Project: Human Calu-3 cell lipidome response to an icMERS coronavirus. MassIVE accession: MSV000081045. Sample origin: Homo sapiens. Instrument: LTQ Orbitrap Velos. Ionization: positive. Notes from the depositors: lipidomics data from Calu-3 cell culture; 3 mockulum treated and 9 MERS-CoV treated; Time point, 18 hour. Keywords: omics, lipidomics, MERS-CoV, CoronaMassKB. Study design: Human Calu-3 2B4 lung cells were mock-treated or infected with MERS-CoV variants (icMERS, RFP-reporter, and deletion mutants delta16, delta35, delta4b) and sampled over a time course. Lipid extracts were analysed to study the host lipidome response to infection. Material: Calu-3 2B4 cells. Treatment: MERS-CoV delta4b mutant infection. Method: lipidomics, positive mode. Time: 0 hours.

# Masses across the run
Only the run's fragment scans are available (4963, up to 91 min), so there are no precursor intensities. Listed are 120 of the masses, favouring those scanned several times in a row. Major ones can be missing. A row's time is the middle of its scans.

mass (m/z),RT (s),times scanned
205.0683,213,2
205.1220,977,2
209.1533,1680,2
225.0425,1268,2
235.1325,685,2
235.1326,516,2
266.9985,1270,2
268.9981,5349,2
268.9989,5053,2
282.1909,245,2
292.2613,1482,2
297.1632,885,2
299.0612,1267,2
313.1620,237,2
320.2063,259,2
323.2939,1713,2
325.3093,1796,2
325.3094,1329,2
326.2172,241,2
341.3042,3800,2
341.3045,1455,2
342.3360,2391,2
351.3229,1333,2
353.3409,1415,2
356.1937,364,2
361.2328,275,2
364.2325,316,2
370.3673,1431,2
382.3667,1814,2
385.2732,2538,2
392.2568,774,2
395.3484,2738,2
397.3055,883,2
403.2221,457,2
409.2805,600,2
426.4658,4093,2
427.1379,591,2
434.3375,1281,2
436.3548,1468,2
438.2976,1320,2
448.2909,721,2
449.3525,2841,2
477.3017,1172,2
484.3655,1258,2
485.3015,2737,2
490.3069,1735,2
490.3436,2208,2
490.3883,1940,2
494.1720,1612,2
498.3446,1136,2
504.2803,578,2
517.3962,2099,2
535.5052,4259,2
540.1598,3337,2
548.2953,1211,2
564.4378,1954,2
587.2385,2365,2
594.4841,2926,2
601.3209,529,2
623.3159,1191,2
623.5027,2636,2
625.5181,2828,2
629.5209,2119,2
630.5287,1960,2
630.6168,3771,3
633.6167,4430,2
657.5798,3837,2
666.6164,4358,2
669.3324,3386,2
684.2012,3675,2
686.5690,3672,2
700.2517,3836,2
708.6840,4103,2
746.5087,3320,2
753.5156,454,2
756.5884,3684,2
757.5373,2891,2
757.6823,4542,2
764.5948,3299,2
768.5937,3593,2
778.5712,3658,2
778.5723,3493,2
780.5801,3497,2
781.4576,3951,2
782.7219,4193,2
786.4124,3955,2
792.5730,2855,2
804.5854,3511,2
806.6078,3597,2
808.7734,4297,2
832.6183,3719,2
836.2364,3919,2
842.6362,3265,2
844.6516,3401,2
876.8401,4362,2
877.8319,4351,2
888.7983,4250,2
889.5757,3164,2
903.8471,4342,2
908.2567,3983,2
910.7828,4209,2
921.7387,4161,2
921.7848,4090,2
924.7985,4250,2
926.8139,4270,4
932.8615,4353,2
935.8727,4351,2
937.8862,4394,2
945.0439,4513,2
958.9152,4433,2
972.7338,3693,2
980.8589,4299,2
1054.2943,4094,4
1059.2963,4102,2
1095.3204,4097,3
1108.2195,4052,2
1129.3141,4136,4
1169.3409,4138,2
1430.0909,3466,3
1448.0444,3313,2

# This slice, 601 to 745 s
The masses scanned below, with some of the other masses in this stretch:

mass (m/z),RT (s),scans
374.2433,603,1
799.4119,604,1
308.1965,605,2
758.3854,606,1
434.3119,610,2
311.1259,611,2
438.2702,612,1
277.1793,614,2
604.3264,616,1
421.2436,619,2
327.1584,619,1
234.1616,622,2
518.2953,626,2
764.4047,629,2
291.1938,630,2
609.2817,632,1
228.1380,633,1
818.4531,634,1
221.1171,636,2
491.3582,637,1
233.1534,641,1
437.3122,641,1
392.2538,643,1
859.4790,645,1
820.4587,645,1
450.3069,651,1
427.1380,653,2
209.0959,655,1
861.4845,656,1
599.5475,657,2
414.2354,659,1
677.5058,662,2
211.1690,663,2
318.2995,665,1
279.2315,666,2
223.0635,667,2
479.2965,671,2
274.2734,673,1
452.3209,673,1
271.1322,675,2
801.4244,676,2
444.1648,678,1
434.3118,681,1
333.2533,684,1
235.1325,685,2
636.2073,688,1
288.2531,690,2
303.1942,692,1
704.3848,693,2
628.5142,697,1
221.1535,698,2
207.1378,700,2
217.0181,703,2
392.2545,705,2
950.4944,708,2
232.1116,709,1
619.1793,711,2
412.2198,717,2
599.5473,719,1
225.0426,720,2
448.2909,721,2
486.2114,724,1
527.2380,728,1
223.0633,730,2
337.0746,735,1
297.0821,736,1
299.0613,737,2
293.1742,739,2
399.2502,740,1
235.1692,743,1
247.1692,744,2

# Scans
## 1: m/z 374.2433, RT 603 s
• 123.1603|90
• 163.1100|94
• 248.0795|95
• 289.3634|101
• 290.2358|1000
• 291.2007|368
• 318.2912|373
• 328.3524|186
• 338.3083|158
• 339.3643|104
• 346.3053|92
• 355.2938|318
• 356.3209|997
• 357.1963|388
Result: Ion formula probably C21H32N3O3+. Another ion of the same compound would help confirm this.

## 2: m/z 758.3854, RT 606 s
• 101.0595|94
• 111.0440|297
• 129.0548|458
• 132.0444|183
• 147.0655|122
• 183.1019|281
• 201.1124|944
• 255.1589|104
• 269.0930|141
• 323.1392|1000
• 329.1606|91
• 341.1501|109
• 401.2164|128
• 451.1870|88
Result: By mass alone: 147.0655 C6H11O4+, 129.0548 C6H9O3+, 111.0440 C6H7O2+. Candidate ion formulas, none certain: C39H56N3O12+, score 0.10. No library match.

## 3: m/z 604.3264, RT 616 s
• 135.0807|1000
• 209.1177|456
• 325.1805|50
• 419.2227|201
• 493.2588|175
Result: Likely formula C36H42O7 ([M+NH4]+, ion C36H46NO7+). (p = 0.72).
Peak assignments: 135.0807 C9H11O+ | 209.1177 C12H17O3+ | 325.1805 C21H25O3+ | 419.2227 C27H31O4+ | 493.2588 C30H37O6+
Ranked candidates for C36H42O7 [M+NH4]+: CC(C)(c1ccc(O)cc1)c1ccc(OCC(O)COc2ccc(C(C)(C)c3ccc(OCC(O)CO)cc3)cc2)cc1: 53% | other: 47%

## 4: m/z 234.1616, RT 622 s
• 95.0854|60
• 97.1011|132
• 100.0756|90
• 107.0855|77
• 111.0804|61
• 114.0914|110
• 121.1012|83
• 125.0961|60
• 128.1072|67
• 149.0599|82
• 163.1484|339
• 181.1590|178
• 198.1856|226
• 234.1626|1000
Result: Ion formula probably C12H25ClNO+. A better scan would help confirm this. (p = 0.77).
Peak assignments: 95.0854 C7H11+ | 97.1011 C7H13+ | 100.0756 C5H10NO+ | 107.0855 C8H11+ | 111.0804 C7H11O+ | 114.0914 C6H12NO+ | 121.1012 C9H13+ | 125.0961 C8H13O+ | 128.1072 C7H14NO+ | 198.1856 C12H24NO+ (HCl lost) | 234.1626 C12H25ClNO+ (precursor)

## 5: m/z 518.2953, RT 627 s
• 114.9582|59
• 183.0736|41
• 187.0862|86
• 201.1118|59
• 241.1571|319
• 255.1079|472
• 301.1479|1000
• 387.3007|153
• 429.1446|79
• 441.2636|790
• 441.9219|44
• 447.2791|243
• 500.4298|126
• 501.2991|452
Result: Ion formula probably C25H44NO10+. A better scan would help confirm this.

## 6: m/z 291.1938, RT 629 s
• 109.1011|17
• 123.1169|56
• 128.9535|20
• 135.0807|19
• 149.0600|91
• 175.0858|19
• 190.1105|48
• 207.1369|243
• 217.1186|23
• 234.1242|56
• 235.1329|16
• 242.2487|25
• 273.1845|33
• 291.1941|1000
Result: Neutral losses: H2O to 273.1845. By mass alone: 135.0807 C9H11O+, 123.1169 C9H15+, 109.1011 C8H13+. Formula: undetermined. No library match.

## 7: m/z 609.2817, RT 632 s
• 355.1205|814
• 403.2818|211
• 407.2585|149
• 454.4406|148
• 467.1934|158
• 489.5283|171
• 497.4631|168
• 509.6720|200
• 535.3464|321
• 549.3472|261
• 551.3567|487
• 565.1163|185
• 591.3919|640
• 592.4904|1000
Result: Ion formula probably C36H42NaO7+. Another ion of the same compound would help confirm this. Much of the strong signal is not assigned to this ion.

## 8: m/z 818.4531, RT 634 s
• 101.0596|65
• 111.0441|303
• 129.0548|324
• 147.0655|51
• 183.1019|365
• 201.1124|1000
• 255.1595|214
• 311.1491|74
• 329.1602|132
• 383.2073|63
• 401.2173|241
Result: [M+NH4]+ of C40H64O16; best candidate, uncertain: O=C1CCCCC(=O)OCCCCOC(=O)CCCCC(=O)OCCCCOC(=O)CCCCC(=O)OCCCCOC(=O)CCCCC(=O)OCCCCO1. (p = 0.61).
Peak assignments: 101.0596 C5H9O2+ | 111.0441 C6H7O2+ | 129.0548 C6H9O3+ | 147.0655 C6H11O4+ | 183.1019 C10H15O3+ | 201.1124 C10H17O4+ | 255.1595 C14H23O4+ | 311.1491 C16H23O6+ | 329.1602 C16H25O7+ | 383.2073 C20H31O7+ | 401.2173 C20H33O8+
Ranked candidates for C40H64O16 [M+NH4]+: O=C1CCCCC(=O)OCCCCOC(=O)CCCCC(=O)OCCCCOC(=O)CCCCC(=O)OCCCCOC(=O)CCCCC(=O)OCCCCO1: 61% | other: 39%

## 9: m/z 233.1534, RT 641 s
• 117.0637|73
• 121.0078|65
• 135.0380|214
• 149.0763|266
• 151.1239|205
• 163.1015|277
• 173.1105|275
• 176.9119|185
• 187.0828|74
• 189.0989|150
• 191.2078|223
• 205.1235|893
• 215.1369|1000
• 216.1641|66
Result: Composition C15H21O2+; not identified further. A better scan would help confirm this. Much of the strong signal is not assigned to this ion.

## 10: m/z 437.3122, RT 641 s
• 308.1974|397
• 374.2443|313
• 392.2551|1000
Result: Ion formula probably C23H41N4O4+. (p = 0.54).
Peak assignments: 308.1974 C16H26N3O3+ | 374.2443 C21H32N3O3+ | 392.2551 C21H34N3O4+ (C2H7N lost)

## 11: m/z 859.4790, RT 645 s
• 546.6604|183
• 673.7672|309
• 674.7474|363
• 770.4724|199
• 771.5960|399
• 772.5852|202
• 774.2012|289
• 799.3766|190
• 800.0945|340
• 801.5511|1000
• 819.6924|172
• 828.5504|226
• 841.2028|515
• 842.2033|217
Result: Ion formula probably C42H71N2O16+. Another ion of the same compound would help confirm this. Much of the strong signal is not assigned to this ion.

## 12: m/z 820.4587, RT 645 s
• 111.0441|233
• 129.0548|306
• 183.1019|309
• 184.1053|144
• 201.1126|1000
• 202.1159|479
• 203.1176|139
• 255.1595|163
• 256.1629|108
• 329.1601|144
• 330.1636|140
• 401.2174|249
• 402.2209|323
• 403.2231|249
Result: Ion formula probably C40H68NO16+. What was isolated is the M+2 isotope of that ion. (p = 0.67)

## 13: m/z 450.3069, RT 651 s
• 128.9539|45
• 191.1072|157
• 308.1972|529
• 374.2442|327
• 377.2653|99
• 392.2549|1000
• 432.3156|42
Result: Formula: undetermined. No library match.

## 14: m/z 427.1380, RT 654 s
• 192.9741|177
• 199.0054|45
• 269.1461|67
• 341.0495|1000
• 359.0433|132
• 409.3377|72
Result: Ion formula probably C23H23O8+. A better scan would help confirm this. Much of the strong signal is not assigned to this ion.

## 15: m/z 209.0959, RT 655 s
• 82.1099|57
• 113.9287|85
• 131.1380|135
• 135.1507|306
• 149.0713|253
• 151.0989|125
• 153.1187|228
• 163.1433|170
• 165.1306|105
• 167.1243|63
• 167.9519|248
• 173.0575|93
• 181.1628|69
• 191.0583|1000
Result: Composition C15H13O+; not identified further. A better scan would help confirm this. Much of the strong signal is not assigned to this ion.

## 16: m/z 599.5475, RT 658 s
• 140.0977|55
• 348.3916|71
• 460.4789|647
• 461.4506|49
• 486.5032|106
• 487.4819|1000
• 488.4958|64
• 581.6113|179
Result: Composition C35H67N8+; not identified further. A better scan would help confirm this.

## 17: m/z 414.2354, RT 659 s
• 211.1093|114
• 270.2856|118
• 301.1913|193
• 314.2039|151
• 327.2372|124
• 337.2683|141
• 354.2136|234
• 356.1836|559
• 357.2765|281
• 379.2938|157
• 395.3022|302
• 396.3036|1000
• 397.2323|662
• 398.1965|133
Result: Composition C21H33N3NaO4+; not identified further. Another ion of the same compound would help confirm this.

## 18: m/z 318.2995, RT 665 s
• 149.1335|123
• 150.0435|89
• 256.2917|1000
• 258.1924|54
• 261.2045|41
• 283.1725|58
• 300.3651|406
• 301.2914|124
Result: Ion formula probably C18H40NO3+. Much of the strong signal is not assigned to this ion.

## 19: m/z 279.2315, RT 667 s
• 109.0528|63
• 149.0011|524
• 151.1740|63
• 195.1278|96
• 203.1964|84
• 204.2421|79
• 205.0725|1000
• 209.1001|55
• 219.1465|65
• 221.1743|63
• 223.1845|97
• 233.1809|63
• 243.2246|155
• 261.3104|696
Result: Composition C18H31O2+; not identified further. A better scan would help confirm this. Much of the strong signal is not assigned to this ion.

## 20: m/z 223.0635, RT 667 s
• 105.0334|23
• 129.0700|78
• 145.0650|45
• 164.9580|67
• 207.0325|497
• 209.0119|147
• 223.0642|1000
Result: Likely siloxane background ion. (p = 0.95)

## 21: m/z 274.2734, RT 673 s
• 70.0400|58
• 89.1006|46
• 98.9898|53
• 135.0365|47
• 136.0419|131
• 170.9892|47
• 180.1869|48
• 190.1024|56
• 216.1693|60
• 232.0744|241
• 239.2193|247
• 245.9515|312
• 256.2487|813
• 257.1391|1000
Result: Ion formula probably C16H36NO2+. Much of the strong signal is not assigned to this ion.

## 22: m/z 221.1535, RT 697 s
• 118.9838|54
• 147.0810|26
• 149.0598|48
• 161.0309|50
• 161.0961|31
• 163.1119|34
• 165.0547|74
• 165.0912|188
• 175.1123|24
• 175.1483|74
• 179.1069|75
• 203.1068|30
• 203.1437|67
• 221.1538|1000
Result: Likely formula C14H20O2 ([M+H]+, ion C14H21O2+). (p = 0.73).
Peak assignments: 147.0810 C10H11O+ (C4H10O lost) | 149.0598 C9H9O2+ (C5H12 lost) | 161.0961 C11H13O+ (C3H8O lost) | 163.1119 C11H15O+ (C3H6O lost) | 165.0912 C10H13O2+ (C4H8 lost) | 175.1123 C12H15O+ (C2H6O lost) | 175.1483 C13H19+ (CH2O2 lost) | 179.1069 C11H15O2+ (C3H6 lost) | 203.1437 C14H19O+ (H2O lost) | 221.1538 C14H21O2+ (precursor)

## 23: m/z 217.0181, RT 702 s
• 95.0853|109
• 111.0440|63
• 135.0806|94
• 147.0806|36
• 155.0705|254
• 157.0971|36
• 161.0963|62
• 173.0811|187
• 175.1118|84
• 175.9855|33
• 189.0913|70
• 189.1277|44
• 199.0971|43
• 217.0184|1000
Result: Formula: undetermined. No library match.

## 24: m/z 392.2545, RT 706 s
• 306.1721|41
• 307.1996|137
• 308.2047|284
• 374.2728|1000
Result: Composition C21H34N3O4+; not identified further. A better scan would help confirm this. Much of the strong signal is not assigned to this ion.

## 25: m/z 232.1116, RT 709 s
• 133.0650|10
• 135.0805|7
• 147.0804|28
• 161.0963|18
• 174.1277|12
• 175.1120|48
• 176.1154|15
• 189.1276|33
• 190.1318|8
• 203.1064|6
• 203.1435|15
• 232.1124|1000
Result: Formula: undetermined. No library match.

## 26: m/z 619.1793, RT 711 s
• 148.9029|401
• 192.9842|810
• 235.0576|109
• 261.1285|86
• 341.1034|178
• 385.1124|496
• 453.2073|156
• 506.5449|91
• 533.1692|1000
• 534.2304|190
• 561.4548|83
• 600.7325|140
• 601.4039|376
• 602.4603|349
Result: Ion formula probably C33H31O12+. Another ion of the same compound would help confirm this.

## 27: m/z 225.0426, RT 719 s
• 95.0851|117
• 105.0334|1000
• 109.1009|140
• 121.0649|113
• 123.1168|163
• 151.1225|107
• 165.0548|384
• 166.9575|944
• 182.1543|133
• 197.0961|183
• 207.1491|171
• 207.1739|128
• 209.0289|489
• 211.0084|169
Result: By mass alone: 121.0649 C8H9O+. Formula: undetermined. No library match.

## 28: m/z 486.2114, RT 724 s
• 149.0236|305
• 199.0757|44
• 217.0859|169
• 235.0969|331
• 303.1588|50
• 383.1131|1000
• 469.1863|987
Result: Likely formula C26H28O8 ([M+NH4]+, ion C26H32NO8+). (p = 0.79).
Peak assignments: 149.0236 C8H5O3+ | 199.0757 C13H11O2+ | 217.0859 C13H13O3+ | 235.0969 C13H15O4+ | 303.1588 C18H23O4+ | 383.1131 C21H19O7+ | 469.1863 C26H29O8+ (NH3 lost)
Ranked candidates for C26H28O8 [M+NH4]+: CC1(C)COC(=O)c2ccc(cc2)C(=O)OCC(C)(C)COC(=O)c2ccc(cc2)C(=O)OC1: 23% | CC1(C)COC(=O)c2cccc(c2)C(=O)OCC(C)(C)COC(=O)c2cccc(c2)C(=O)OC1: 20% | CC1(C)COC(=O)c2ccccc2C(=O)OCC(C)(C)COC(=O)c2ccccc2C(=O)OC1: 17% | O=C1OCCCCCOC(=O)c2ccc(cc2)C(=O)OCCCCCOC(=O)c2ccc1cc2: 4% | other: 36%

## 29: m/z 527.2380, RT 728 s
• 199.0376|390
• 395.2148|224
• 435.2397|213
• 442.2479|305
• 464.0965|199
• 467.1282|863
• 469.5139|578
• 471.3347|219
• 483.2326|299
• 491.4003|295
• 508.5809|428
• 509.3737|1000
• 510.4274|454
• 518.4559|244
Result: Ion formula probably C28H35N2O8+. Another ion of the same compound would help confirm this. Much of the strong signal is not assigned to this ion.

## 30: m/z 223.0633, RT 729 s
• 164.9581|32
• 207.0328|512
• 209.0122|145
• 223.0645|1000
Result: Likely siloxane background ion. (p = 0.95)

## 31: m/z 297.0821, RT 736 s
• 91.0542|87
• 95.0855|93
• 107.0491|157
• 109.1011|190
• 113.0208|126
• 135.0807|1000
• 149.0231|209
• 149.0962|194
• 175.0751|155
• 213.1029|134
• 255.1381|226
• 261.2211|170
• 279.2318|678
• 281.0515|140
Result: By mass alone: 95.0855 C7H11+, 91.0542 C7H7+. Formula: undetermined. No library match.

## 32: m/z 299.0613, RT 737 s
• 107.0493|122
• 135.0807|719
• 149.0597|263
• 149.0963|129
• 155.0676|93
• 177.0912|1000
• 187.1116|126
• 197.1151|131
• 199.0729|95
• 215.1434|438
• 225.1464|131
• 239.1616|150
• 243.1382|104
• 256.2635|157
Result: Formula: undetermined. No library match.

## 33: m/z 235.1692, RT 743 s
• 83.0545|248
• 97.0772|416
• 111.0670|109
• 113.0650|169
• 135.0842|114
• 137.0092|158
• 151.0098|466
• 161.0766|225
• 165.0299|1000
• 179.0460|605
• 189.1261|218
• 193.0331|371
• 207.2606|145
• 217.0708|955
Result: Ion formula probably C15H23O2+. A better scan would help confirm this. Much of the strong signal is not assigned to this ion.

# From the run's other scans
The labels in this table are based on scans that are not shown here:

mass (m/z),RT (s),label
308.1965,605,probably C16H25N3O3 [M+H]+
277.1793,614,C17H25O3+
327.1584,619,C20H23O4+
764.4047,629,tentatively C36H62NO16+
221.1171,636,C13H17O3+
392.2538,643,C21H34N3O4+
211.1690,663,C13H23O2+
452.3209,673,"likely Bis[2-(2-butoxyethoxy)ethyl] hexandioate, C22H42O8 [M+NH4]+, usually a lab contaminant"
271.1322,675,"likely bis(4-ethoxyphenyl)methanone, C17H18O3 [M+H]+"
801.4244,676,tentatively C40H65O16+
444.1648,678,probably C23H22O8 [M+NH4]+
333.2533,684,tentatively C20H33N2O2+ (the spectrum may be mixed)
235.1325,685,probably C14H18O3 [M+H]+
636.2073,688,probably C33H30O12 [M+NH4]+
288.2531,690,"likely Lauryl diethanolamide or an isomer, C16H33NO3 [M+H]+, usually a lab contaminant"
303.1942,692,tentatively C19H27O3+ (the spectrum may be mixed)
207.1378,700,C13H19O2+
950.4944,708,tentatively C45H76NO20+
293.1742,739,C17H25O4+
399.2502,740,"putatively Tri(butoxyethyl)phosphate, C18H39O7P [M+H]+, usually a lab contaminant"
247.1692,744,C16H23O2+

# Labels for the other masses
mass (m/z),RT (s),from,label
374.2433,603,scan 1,tentatively C21H32N3O3+
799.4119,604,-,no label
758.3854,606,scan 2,no label
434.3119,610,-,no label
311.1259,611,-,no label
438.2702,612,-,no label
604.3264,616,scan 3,probably C36H42O7 [M+NH4]+
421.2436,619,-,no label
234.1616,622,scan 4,tentatively C12H25ClNO+
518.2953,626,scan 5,tentatively C25H44NO10+
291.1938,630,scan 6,no label
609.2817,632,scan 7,tentatively C36H42NaO7+ (the spectrum may be mixed)
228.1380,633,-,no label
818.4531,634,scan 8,"tentatively O=C1CCCCC(=O)OCCCCOC(=O)CCCCC(=O)OCCCCOC(=O)CCCCC(=O)OCCCCOC(=O)CCCCC(=O)OCCCCO1, C40H64O16 [M+NH4]+, usually a lab contaminant"
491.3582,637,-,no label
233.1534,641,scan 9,probably C15H21O2+ (the spectrum may be mixed)
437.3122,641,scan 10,tentatively C23H41N4O4+
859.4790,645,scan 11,tentatively C42H71N2O16+ (the spectrum may be mixed)
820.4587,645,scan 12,perhaps an isotope peak of C40H68NO16+
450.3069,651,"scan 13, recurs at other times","no label (perhaps background, or a peak's tail)"
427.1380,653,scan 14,tentatively C23H23O8+ (the spectrum may be mixed)
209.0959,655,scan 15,probably C15H13O+ (the spectrum may be mixed)
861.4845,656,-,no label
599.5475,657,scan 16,probably C35H67N8+
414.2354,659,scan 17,probably C21H33N3NaO4+
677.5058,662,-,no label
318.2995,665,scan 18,tentatively C18H40NO3+ (the spectrum may be mixed)
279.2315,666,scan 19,probably C18H31O2+ (the spectrum may be mixed)
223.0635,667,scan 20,probably a siloxane background ion
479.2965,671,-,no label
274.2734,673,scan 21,tentatively C16H36NO2+ (the spectrum may be mixed)
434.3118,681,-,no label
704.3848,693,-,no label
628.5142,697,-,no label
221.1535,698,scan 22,probably C14H20O2 [M+H]+
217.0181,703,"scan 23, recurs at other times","no label (perhaps background, or a peak's tail)"
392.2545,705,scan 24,probably C21H34N3O4+ (the spectrum may be mixed)
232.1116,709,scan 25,no label
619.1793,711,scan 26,tentatively C33H31O12+
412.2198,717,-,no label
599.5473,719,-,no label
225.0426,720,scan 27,no label
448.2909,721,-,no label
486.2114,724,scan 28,probably C26H28O8 [M+NH4]+
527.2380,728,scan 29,tentatively C28H35N2O8+ (the spectrum may be mixed)
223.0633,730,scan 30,probably a siloxane background ion
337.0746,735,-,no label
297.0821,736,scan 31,no label
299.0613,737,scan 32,no label
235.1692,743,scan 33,tentatively C15H23O2+ (the spectrum may be mixed)